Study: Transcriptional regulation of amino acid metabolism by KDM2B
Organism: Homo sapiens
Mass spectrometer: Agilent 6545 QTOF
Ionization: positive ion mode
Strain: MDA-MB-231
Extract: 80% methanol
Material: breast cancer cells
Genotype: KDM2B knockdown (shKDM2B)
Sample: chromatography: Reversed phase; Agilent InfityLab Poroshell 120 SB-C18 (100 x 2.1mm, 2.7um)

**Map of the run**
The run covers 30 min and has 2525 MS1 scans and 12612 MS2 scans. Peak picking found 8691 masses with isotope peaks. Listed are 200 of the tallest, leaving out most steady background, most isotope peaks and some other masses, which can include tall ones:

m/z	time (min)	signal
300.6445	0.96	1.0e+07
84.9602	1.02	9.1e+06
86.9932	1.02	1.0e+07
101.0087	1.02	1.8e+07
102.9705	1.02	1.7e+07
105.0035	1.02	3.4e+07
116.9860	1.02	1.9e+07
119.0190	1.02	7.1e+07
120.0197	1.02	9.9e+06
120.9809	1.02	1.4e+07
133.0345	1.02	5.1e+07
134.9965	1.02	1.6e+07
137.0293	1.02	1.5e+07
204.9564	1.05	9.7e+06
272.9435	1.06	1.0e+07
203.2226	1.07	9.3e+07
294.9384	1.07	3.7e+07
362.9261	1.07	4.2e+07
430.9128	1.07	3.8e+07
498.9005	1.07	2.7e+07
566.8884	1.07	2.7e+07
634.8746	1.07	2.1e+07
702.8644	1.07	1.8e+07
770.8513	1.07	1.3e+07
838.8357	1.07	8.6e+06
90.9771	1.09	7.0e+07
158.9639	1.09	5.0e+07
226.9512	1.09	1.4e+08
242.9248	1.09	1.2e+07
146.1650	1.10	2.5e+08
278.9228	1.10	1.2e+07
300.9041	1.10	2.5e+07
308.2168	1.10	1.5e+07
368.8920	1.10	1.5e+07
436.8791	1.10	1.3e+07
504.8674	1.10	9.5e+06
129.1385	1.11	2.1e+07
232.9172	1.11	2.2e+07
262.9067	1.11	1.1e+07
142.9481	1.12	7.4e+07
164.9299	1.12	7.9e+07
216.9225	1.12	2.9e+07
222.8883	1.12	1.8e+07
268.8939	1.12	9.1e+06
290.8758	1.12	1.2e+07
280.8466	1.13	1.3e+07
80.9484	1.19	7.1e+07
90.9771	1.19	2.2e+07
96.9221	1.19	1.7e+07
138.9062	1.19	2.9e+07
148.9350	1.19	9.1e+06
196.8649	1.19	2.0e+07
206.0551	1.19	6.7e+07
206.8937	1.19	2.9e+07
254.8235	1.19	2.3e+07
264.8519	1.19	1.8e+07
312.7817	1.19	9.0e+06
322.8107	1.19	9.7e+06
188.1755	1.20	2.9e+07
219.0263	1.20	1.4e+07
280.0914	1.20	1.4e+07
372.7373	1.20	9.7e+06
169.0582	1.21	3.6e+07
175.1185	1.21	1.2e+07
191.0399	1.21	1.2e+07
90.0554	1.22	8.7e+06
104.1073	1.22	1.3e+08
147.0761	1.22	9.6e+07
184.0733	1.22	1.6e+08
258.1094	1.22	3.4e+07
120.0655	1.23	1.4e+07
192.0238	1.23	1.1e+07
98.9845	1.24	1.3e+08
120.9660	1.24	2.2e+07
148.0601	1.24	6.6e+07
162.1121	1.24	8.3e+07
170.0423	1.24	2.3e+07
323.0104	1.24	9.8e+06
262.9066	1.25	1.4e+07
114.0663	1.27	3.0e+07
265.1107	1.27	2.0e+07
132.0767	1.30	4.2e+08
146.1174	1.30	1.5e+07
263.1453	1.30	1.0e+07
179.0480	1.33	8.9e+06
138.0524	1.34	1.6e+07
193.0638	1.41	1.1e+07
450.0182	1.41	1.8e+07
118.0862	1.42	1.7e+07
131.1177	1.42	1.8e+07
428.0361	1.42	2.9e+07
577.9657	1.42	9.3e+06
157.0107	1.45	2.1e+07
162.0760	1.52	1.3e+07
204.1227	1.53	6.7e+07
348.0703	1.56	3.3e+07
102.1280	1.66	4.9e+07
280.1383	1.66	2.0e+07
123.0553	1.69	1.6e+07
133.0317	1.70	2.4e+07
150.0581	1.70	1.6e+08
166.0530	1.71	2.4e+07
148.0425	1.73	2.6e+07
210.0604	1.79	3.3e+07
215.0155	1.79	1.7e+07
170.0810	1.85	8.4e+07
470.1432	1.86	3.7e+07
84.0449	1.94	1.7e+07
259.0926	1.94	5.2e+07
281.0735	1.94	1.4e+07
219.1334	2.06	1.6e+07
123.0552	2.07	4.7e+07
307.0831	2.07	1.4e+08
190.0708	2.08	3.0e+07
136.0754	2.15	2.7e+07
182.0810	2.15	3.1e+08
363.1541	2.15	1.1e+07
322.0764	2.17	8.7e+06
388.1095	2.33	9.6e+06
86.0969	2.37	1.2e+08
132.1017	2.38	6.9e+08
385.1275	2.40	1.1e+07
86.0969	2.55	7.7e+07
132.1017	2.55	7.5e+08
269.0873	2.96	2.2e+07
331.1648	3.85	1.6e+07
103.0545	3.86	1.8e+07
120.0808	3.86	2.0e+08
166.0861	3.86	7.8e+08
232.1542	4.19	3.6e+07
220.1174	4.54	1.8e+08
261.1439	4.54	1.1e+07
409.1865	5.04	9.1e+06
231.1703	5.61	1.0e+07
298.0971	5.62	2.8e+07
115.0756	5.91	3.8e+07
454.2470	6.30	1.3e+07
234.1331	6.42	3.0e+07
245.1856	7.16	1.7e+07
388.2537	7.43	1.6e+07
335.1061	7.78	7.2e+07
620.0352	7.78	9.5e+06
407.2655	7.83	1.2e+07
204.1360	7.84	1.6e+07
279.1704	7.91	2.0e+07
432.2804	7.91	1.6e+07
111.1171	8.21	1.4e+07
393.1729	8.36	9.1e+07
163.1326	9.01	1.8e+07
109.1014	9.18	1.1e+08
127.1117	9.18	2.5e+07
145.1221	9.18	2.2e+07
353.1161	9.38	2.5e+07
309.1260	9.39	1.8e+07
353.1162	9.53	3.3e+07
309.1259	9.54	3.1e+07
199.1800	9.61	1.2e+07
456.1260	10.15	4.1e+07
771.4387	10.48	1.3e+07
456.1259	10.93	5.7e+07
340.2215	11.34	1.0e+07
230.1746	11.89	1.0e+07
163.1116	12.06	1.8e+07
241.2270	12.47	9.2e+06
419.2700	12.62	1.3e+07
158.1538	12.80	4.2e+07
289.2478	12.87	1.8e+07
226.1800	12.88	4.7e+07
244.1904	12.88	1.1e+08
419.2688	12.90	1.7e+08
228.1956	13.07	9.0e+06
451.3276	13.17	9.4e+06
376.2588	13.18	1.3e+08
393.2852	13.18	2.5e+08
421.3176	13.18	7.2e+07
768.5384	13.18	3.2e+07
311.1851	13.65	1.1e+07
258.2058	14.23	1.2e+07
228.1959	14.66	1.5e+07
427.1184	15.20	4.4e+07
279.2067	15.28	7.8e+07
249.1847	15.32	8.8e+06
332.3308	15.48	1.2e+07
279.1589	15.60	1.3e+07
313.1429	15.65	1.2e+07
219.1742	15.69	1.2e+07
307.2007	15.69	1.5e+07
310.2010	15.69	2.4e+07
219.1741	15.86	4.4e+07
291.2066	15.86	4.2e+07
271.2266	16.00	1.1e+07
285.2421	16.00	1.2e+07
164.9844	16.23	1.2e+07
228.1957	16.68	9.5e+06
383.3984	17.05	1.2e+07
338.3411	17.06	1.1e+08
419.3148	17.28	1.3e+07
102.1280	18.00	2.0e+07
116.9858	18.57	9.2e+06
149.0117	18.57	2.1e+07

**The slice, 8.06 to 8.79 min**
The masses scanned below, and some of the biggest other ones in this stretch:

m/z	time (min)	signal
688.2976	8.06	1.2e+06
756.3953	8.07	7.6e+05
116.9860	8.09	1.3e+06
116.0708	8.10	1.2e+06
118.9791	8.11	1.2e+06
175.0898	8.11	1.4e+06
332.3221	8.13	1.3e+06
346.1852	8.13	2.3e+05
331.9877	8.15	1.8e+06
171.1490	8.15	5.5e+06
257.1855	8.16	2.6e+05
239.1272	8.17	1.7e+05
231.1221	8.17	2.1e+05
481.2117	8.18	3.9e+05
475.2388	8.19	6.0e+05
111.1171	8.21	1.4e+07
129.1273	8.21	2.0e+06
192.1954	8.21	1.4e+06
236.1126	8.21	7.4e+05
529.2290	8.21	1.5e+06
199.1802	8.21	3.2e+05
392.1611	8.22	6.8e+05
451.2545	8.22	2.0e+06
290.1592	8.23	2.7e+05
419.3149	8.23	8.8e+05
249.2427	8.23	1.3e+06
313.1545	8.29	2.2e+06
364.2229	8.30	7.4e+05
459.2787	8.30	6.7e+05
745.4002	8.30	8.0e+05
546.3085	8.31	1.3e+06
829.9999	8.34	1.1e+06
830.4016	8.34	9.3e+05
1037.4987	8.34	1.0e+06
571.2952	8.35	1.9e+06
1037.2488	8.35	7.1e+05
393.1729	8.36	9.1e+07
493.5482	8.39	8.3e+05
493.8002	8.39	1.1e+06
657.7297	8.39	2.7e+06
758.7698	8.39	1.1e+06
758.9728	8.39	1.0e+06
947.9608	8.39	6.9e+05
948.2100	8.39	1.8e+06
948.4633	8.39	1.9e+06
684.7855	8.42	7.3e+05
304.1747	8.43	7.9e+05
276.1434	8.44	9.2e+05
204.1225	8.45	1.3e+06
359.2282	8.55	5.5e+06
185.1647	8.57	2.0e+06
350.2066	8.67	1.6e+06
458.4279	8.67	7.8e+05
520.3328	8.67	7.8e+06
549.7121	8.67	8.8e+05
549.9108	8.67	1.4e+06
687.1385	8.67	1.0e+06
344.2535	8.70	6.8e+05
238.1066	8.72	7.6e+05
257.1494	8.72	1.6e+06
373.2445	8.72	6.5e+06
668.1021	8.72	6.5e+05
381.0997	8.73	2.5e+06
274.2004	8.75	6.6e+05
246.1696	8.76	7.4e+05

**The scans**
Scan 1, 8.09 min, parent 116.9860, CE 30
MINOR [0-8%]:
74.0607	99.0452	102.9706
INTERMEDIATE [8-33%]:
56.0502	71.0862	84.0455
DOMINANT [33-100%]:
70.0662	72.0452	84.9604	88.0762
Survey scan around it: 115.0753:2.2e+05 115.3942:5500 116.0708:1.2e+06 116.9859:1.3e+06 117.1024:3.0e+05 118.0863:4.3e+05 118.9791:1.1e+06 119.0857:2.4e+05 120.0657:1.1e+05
Neutral losses: CH4O to 84.9604. Formula: undetermined. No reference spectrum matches.

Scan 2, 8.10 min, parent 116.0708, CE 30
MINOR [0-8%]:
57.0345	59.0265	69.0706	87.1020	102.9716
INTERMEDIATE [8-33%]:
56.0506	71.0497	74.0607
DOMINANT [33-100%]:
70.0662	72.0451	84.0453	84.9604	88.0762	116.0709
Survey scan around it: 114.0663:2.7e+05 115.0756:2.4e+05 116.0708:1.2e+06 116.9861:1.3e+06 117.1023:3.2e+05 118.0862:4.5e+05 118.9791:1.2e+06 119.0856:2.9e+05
Likely formula C5H9NO2 ([M+H]+, ion C5H10NO2+). (p = 0.76).
Peak assignments:
56.0506 C3H6N+ loss of C2H4O2
57.0345 C3H5O+ loss of C2H5NO
70.0662 C4H8N+ loss of CH2O2
71.0497 C4H7O+ loss of CH3NO
72.0451 C3H6NO+ loss of C2H4O
74.0607 C3H8NO+ loss of C2H2O
84.0453 C4H6NO+ loss of CH4O
88.0762 C4H10NO+ loss of CO
116.0709 precursor

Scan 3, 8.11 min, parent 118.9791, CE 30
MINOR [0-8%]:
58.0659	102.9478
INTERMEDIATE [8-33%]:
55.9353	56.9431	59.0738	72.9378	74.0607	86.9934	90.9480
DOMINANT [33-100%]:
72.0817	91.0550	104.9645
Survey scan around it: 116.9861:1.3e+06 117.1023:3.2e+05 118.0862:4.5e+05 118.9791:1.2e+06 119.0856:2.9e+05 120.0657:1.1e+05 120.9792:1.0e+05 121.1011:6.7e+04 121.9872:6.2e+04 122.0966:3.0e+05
Reads as inorganic or metal-containing ion. This scan alone may not settle the call. (p = 0.78)

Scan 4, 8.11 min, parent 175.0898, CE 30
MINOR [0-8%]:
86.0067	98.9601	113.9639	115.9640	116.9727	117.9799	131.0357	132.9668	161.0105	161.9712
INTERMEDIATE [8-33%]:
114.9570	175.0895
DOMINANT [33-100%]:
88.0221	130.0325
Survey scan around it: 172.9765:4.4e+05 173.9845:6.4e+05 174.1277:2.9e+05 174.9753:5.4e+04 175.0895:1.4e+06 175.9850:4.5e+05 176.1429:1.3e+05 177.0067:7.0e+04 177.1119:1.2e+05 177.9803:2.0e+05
Likely formula C7H14N2OS ([M+H]+, ion C7H15N2OS+). (p = 0.89).
Candidates for C7H14N2OS [M+H]+, with the chance of each:
N,N-dimethylmorpholine-4-carbothioamide, CN(C)C(=S)N1CCOCC1 37%
not listed 63%
Peak assignments:
88.0221 C3H6NS+ loss of C4H9NO
130.0325 C5H8NOS+ loss of C2H7N
175.0895 precursor

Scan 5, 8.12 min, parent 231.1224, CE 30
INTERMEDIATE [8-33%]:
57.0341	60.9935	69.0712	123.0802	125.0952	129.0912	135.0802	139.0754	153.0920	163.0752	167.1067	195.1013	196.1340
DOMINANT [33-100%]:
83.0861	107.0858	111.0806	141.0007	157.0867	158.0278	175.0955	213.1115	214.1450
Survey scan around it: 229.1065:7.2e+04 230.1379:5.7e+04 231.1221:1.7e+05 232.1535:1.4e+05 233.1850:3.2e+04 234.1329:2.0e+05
Composition C11H19O5+; not identified further. May be an in-source fragment. (p = 0.94).
Peak assignments:
57.0341 C3H5O+
83.0861 C6H11+
107.0858 C8H11+
111.0806 C7H11O+
123.0802 C8H11O+
129.0912 C7H13O2+
135.0802 C9H11O+
139.0754 C8H11O2+ loss of C3H8O3
153.0920 C9H13O2+ loss of C2H6O3
157.0867 C8H13O3+ loss of C3H6O2
163.0752 C10H11O2+
167.1067 C10H15O2+ loss of CH2O2 + H2O

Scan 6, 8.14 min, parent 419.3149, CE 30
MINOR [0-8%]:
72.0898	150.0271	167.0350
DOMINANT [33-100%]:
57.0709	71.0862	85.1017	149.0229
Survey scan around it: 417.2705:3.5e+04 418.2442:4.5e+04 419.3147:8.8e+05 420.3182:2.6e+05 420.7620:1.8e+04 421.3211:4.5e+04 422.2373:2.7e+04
Fragments with one fitting formula: 85.1017 C6H13+, 71.0862 C5H11+. Formula: undetermined. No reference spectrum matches.

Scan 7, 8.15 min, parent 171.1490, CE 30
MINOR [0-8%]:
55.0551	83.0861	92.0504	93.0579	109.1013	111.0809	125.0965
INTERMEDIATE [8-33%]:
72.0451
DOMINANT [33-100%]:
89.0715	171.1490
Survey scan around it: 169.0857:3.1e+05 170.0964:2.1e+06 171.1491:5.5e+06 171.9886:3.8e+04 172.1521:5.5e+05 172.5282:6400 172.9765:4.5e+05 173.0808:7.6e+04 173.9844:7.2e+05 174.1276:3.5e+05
Tentatively 3-Cyclohexyl-1,1-dimethylurea, CN(C)C(=O)NC1CCCCC1 (C9H18N2O, [M+H]+). (p = 0.66).
Candidates for C9H18N2O [M+H]+, with the chance of each:
3-Cyclohexyl-1,1-dimethylurea, CN(C)C(=O)NC1CCCCC1 66%
not listed 34%
Peak assignments:
72.0451 C3H6NO+ loss of C6H13N
83.0861 C6H11+ loss of C3H8N2O
89.0715 C3H9N2O+ loss of C6H10
171.1490 precursor

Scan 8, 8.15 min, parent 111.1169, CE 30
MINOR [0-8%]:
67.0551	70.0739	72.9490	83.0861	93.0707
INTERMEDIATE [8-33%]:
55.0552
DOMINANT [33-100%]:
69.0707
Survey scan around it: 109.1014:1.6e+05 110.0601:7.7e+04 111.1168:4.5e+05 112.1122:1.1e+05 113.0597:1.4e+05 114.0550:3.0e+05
Composition C8H15+; not identified further. (p = 1.00).
Peak assignments:
55.0552 C4H7+ loss of C4H8
69.0707 C5H9+ loss of C3H6
83.0861 C6H11+ loss of C2H4

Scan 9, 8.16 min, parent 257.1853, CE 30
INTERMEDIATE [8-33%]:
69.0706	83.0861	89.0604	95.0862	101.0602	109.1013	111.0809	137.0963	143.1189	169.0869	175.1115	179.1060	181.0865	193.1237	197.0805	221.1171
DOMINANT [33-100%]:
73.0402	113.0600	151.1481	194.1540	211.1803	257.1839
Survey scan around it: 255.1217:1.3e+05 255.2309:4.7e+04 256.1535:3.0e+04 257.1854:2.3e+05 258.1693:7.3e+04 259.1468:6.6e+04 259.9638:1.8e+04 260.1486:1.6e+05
Likely formula C13H24N2O3 ([M+H]+, ion C13H25N2O3+). (p = 0.81).
Peak assignments:
69.0706 C5H9+
73.0402 C2H5N2O+
83.0861 C6H11+
95.0862 C7H11+
101.0602 C5H9O2+
109.1013 C8H13+
111.0809 C7H11O+
113.0600 C6H9O2+
137.0963 C9H13O+
143.1189 C7H15N2O+
151.1481 C11H19+
169.0869 C9H13O3+ loss of C4H12N2
175.1115 C12H15O+
193.1237 C12H17O2+
194.1540 C12H20NO+ loss of CH5NO2
211.1803 C12H23N2O+ loss of CH2O2
257.1839 precursor

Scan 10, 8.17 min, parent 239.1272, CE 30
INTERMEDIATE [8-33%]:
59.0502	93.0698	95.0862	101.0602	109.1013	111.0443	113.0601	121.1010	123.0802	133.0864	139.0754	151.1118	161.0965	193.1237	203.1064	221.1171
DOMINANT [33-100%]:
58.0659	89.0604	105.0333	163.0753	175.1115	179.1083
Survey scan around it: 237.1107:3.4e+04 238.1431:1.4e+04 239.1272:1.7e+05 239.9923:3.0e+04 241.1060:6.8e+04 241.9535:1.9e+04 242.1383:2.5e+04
Likely formula C13H18O4 ([M+H]+, ion C13H19O4+). (p = 0.97).
Peak assignments:
59.0502 C3H7O+
89.0604 C4H9O2+
93.0698 C7H9+
95.0862 C7H11+
101.0602 C5H9O2+
105.0333 C7H5O+
109.1013 C8H13+
111.0443 C6H7O2+
113.0601 C6H9O2+
121.1010 C9H13+
123.0802 C8H11O+
133.0864 C6H13O3+
139.0754 C8H11O2+
151.1118 C10H15O+ loss of C3H4O3
161.0965 C11H13O+ loss of C2H6O3
163.0753 C10H11O2+ loss of C3H8O2
175.1115 C12H15O+ loss of CH2O2 + H2O
179.1083 C11H15O2+ loss of C2H4O2
193.1237 C12H17O2+ loss of CH2O2
221.1171 C13H17O3+ loss of H2O

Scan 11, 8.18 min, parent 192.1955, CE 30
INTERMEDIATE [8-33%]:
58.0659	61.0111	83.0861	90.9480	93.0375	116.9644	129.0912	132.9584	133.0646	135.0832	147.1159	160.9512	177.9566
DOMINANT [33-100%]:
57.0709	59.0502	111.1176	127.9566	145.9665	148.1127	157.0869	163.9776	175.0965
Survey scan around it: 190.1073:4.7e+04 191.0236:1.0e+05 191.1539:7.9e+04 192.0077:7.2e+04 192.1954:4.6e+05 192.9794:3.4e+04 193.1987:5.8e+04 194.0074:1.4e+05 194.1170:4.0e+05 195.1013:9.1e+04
Tentative composition C10H26NO2+. Some main peaks are unassigned, so the spectrum may be mixed.

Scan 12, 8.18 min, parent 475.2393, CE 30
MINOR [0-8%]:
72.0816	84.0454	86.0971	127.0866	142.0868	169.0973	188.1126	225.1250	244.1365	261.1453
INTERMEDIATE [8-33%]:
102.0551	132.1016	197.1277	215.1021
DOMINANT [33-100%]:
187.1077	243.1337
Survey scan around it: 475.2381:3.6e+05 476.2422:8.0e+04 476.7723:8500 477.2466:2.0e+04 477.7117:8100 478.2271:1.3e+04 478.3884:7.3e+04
Composition C20H35N4O9+; not identified further. (p = 0.98).
Peak assignments:
72.0816 C4H10N+
86.0971 C5H12N+
102.0551 C4H8NO2+
132.1016 C6H14NO2+
187.1077 C8H15N2O3+

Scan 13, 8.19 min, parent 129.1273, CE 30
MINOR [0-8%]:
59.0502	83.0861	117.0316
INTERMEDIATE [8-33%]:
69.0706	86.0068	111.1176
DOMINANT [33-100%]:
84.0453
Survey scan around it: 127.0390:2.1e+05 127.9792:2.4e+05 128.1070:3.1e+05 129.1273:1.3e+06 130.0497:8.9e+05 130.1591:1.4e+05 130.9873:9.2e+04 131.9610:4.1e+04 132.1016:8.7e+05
Likely formula C8H16O ([M+H]+, ion C8H17O+). Some main peaks are unassigned, so the spectrum may be mixed.

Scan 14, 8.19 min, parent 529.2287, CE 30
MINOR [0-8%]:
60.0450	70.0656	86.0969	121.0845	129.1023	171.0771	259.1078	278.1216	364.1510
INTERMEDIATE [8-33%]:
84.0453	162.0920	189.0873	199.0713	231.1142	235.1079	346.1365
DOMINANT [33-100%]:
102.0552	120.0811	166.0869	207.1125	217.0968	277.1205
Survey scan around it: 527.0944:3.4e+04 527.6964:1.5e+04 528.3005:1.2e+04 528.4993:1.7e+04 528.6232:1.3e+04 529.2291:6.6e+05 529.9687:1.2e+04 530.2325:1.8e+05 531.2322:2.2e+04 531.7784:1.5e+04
Likely formula C26H32N4O8 ([M+H]+, ion C26H33N4O8+). (p = 0.96).
Candidates for C26H32N4O8 [M+H]+, with the chance of each:
NC(Cc1ccccc1)C(=O)NC(CO)C(=O)NC(CCC(=O)O)C(=O)NC(Cc1ccccc1)C(=O)O (in silico) 7%
NC(CCC(=O)O)C(=O)NC(Cc1ccccc1)C(=O)NC(CO)C(=O)NC(Cc1ccccc1)C(=O)O (in silico) 4%
NC(Cc1ccccc1)C(=O)NC(CCC(=O)O)C(=O)NC(CO)C(=O)NC(Cc1ccccc1)C(=O)O (in silico) 3%
not listed 86%
Peak assignments:
60.0450 C2H6NO+
84.0453 C4H6NO+
102.0552 C4H8NO2+
120.0811 C8H10N+
129.1023 C6H13N2O+
162.0920 C10H12NO+
166.0869 C9H12NO2+
189.0873 C7H13N2O4+
199.0713 C8H11N2O4+
231.1142 C13H15N2O2+
235.1079 C12H15N2O3+

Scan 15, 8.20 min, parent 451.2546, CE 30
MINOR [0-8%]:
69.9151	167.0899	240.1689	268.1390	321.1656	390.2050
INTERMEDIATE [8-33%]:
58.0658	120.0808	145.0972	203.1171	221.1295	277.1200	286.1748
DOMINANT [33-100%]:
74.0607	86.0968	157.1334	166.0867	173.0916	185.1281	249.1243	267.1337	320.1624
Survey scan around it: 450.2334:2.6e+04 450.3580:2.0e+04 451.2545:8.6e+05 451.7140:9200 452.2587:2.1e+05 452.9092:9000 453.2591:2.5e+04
Likely formula C22H34N4O6 ([M+H]+, ion C22H35N4O6+). (p = 1.00).
Peak assignments:
58.0658 C3H8N+
74.0607 C3H8NO+
86.0968 C5H12N+
120.0808 C8H10N+
145.0972 C6H13N2O2+
157.1334 C8H17N2O+
166.0867 C9H12NO2+
221.1295 C12H17N2O2+
249.1243 C13H17N2O3+
277.1200 C14H17N2O4+
320.1624 C16H22N3O4+

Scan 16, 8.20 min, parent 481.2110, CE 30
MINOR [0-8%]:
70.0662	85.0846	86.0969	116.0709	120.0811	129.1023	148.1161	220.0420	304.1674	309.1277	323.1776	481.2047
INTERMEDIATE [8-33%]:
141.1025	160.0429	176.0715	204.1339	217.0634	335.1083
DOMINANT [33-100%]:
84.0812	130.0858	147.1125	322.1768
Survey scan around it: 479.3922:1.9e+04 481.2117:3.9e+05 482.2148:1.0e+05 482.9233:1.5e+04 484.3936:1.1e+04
[M+H]+ of C22H32N4O6S; a weak lead is penicilloyl polylysine, CC1(C)SC(C(NC(=O)Cc2ccccc2)C(=O)NCCCCC(N)C(=O)O)NC1C(=O)O or something close to it. (p = 0.52).
Candidates for C22H32N4O6S [M+H]+, with the chance of each:
penicilloyl polylysine, CC1(C)SC(C(NC(=O)Cc2ccccc2)C(=O)NCCCCC(N)C(=O)O)NC1C(=O)O 33%
not listed 67%
Peak assignments:
70.0662 C4H8N+
84.0812 C5H10N+
86.0969 C5H12N+
120.0811 C8H10N+
129.1023 C6H13N2O+
141.1025 C7H13N2O+
147.1125 C6H15N2O2+
160.0429 C6H10NO2S+
176.0715 C10H10NO2+
304.1674 C16H22N3O3+
322.1768 C16H24N3O4+
335.1083 C16H19N2O4S+

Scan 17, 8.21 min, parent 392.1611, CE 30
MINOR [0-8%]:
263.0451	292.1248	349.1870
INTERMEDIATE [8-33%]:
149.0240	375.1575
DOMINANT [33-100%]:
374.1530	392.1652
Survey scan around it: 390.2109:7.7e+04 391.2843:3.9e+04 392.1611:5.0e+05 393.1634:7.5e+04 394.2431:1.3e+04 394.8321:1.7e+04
Neutral losses: H2O to 374.1530. Ranked ion formulas (unconfirmed): C20H27NO5P+, score 0.84. If right, neutral C20H26NO5P, [M+H]+. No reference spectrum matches.

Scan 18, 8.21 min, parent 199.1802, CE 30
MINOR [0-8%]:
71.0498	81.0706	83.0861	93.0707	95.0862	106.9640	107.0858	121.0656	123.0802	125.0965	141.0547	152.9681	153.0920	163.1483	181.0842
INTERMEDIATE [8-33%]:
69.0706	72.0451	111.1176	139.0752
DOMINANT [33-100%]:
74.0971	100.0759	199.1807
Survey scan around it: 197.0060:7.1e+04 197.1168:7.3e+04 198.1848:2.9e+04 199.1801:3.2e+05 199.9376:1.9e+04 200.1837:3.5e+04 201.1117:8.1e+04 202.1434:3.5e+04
Likely formula C11H22N2O ([M+H]+, ion C11H23N2O+). (p = 0.92).
Candidates for C11H22N2O [M+H]+, with the chance of each:
3-cyclohexyl-1,1-diethylurea, CCN(CC)C(=O)NC1CCCCC1 16%
not listed 84%
Peak assignments:
69.0706 C5H9+
71.0498 C4H7O+
72.0451 C3H6NO+
74.0971 C4H12N+
81.0706 C6H9+
83.0861 C6H11+
95.0862 C7H11+
100.0759 C5H10NO+ loss of C6H13N
111.1176 C8H15+ loss of C3H8N2O
199.1807 precursor

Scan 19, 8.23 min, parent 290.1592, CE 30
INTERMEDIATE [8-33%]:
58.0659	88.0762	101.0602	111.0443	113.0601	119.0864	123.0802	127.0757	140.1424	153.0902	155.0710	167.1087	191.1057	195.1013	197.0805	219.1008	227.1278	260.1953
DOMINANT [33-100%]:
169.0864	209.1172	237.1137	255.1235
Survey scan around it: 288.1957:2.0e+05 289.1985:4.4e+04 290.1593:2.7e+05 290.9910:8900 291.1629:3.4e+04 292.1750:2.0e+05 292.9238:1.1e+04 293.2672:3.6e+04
Composition C13H24NO6+; not identified further. (p = 0.99).
Peak assignments:
101.0602 C5H9O2+
111.0443 C6H7O2+
113.0601 C6H9O2+
119.0864 C9H11+
123.0802 C8H11O+
127.0757 C7H11O2+
155.0710 C8H11O3+
169.0864 C9H13O3+
209.1172 C12H17O3+
227.1278 C12H19O4+ loss of CH5NO2
237.1137 C13H17O4+ loss of 2 H2O + NH3
255.1235 C13H19O5+ loss of H2O + NH3

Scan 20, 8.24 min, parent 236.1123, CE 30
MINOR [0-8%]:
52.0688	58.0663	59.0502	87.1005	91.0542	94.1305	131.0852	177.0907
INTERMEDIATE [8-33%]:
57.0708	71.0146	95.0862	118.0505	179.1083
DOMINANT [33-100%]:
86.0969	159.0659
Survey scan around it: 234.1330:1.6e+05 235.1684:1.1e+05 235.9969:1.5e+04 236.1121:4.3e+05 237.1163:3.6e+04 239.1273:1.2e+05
Composition C9H18NO6+; not identified further. (p = 1.00).
Peak assignments:
57.0708 C4H9+
59.0502 C3H7O+
91.0542 C7H7+
95.0862 C7H11+
159.0659 C7H11O4+ loss of C2H7NO2

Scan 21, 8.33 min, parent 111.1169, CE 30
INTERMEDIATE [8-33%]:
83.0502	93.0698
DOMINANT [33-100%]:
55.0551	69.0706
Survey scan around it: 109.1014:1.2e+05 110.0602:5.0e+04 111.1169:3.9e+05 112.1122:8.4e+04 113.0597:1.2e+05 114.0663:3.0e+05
Appears at about the same time as scan 13, and together they fit one molecule, C8H16O, as [M+H]+ there and [M+H-H2O]+ here. The ion is then C8H15+.
Peak assignments:
55.0551 C4H7+ loss of C4H8
69.0706 C5H9+ loss of C3H6

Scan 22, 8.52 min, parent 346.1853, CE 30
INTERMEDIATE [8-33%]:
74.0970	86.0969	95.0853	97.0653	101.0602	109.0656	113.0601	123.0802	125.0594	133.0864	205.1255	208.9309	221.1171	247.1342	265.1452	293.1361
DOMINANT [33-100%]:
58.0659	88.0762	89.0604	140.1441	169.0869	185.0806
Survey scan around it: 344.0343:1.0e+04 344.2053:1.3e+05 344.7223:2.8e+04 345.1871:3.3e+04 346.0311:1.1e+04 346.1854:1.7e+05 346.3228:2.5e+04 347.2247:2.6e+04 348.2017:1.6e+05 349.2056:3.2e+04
Composition C16H28NO7+; not identified further. (p = 0.96).
Peak assignments:
89.0604 C4H9O2+
95.0853 C7H11+
97.0653 C6H9O+
101.0602 C5H9O2+
109.0656 C7H9O+
113.0601 C6H9O2+
123.0802 C8H11O+
125.0594 C7H9O2+
133.0864 C6H13O3+
169.0869 C9H13O3+
185.0806 C9H13O4+
221.1171 C13H17O3+
247.1342 C15H19O3+
265.1452 C15H21O4+

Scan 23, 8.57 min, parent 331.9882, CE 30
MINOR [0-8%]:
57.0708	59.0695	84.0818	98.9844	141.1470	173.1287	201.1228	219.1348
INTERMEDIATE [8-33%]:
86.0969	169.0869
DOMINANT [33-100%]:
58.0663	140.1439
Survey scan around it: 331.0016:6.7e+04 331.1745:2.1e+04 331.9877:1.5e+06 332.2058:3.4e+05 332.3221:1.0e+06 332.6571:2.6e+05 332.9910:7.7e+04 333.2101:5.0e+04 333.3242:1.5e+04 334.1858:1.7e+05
Fragments with one fitting formula: 86.0969 C5H12N+. Formula: undetermined. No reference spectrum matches. The spectrum may be mixed.

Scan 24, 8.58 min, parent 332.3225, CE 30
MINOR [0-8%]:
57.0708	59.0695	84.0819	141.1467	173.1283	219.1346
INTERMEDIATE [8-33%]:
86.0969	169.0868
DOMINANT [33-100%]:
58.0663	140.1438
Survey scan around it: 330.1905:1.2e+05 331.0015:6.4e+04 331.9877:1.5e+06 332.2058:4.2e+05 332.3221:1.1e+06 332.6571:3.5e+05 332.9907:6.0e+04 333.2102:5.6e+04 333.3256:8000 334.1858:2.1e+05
Fragments with one fitting formula: 86.0969 C5H12N+. Formula: undetermined. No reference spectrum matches. The spectrum may be mixed.

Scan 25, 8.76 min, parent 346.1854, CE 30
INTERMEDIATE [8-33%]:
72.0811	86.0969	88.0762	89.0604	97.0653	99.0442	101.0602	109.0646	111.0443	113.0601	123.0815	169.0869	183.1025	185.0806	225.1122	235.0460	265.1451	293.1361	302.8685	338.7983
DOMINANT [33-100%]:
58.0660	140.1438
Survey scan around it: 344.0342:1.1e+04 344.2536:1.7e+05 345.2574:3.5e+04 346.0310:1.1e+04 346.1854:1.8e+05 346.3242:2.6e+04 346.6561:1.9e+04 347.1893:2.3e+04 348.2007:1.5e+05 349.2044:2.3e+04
Composition C16H28NO7+; not identified further. (p = 0.96).
Peak assignments:
89.0604 C4H9O2+
97.0653 C6H9O+
99.0442 C5H7O2+
101.0602 C5H9O2+
109.0646 C7H9O+
111.0443 C6H7O2+
113.0601 C6H9O2+
123.0815 C8H11O+
169.0869 C9H13O3+
183.1025 C10H15O3+
185.0806 C9H13O4+
225.1122 C12H17O4+
265.1451 C15H21O4+

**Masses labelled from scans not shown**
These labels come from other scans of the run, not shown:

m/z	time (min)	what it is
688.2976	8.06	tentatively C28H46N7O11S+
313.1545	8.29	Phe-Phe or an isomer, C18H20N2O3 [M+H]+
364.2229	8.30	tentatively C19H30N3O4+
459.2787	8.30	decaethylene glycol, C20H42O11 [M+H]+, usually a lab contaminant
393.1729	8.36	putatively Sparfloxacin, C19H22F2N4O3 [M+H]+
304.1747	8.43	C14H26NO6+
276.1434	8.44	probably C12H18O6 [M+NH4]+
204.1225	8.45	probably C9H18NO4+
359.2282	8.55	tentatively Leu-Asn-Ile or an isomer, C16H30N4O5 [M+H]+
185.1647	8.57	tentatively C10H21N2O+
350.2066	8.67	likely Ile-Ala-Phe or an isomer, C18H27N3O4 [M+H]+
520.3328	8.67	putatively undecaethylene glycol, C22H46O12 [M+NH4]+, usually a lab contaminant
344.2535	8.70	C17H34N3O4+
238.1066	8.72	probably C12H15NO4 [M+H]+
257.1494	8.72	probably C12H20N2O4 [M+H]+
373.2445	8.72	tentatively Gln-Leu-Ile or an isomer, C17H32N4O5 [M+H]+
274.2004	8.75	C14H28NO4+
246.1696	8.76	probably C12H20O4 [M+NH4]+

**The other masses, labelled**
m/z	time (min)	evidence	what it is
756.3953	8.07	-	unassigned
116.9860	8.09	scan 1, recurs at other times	unassigned (perhaps background, or a peak's tail)
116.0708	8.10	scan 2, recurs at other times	probably C5H9NO2 [M+H]+ (perhaps background, or a peak's tail)
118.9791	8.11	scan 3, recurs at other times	probably an inorganic or metal-containing ion (perhaps background, or a peak's tail)
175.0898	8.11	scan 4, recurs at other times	probably C7H14N2OS [M+H]+ (perhaps background, or a peak's tail)
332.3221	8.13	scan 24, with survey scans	probably an isotope peak of 331.9877
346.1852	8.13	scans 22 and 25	C16H28NO7+
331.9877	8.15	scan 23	unassigned
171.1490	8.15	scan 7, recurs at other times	tentatively 3-Cyclohexyl-1,1-dimethylurea, C9H18N2O [M+H]+ (perhaps background, or a peak's tail)
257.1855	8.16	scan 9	probably C13H24N2O3 [M+H]+
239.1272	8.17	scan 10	probably C13H18O4 [M+H]+
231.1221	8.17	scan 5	C11H19O5+
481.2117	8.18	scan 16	tentatively penicilloyl polylysine or an isomer, C22H32N4O6S [M+H]+
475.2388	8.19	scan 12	C20H35N4O9+
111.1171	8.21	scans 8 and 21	C8H15+
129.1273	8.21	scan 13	probably C8H16O [M+H]+ (the spectrum may be mixed)
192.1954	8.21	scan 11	tentatively C10H26NO2+ (the spectrum may be mixed)
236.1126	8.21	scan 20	C9H18NO6+
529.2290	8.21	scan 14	probably C26H32N4O8 [M+H]+
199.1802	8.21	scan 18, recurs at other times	probably C11H22N2O [M+H]+ (perhaps background, or a peak's tail)
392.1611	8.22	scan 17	unassigned
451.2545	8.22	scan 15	probably C22H34N4O6 [M+H]+
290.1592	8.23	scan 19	C13H24NO6+
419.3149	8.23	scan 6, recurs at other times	unassigned (perhaps background, or a peak's tail)
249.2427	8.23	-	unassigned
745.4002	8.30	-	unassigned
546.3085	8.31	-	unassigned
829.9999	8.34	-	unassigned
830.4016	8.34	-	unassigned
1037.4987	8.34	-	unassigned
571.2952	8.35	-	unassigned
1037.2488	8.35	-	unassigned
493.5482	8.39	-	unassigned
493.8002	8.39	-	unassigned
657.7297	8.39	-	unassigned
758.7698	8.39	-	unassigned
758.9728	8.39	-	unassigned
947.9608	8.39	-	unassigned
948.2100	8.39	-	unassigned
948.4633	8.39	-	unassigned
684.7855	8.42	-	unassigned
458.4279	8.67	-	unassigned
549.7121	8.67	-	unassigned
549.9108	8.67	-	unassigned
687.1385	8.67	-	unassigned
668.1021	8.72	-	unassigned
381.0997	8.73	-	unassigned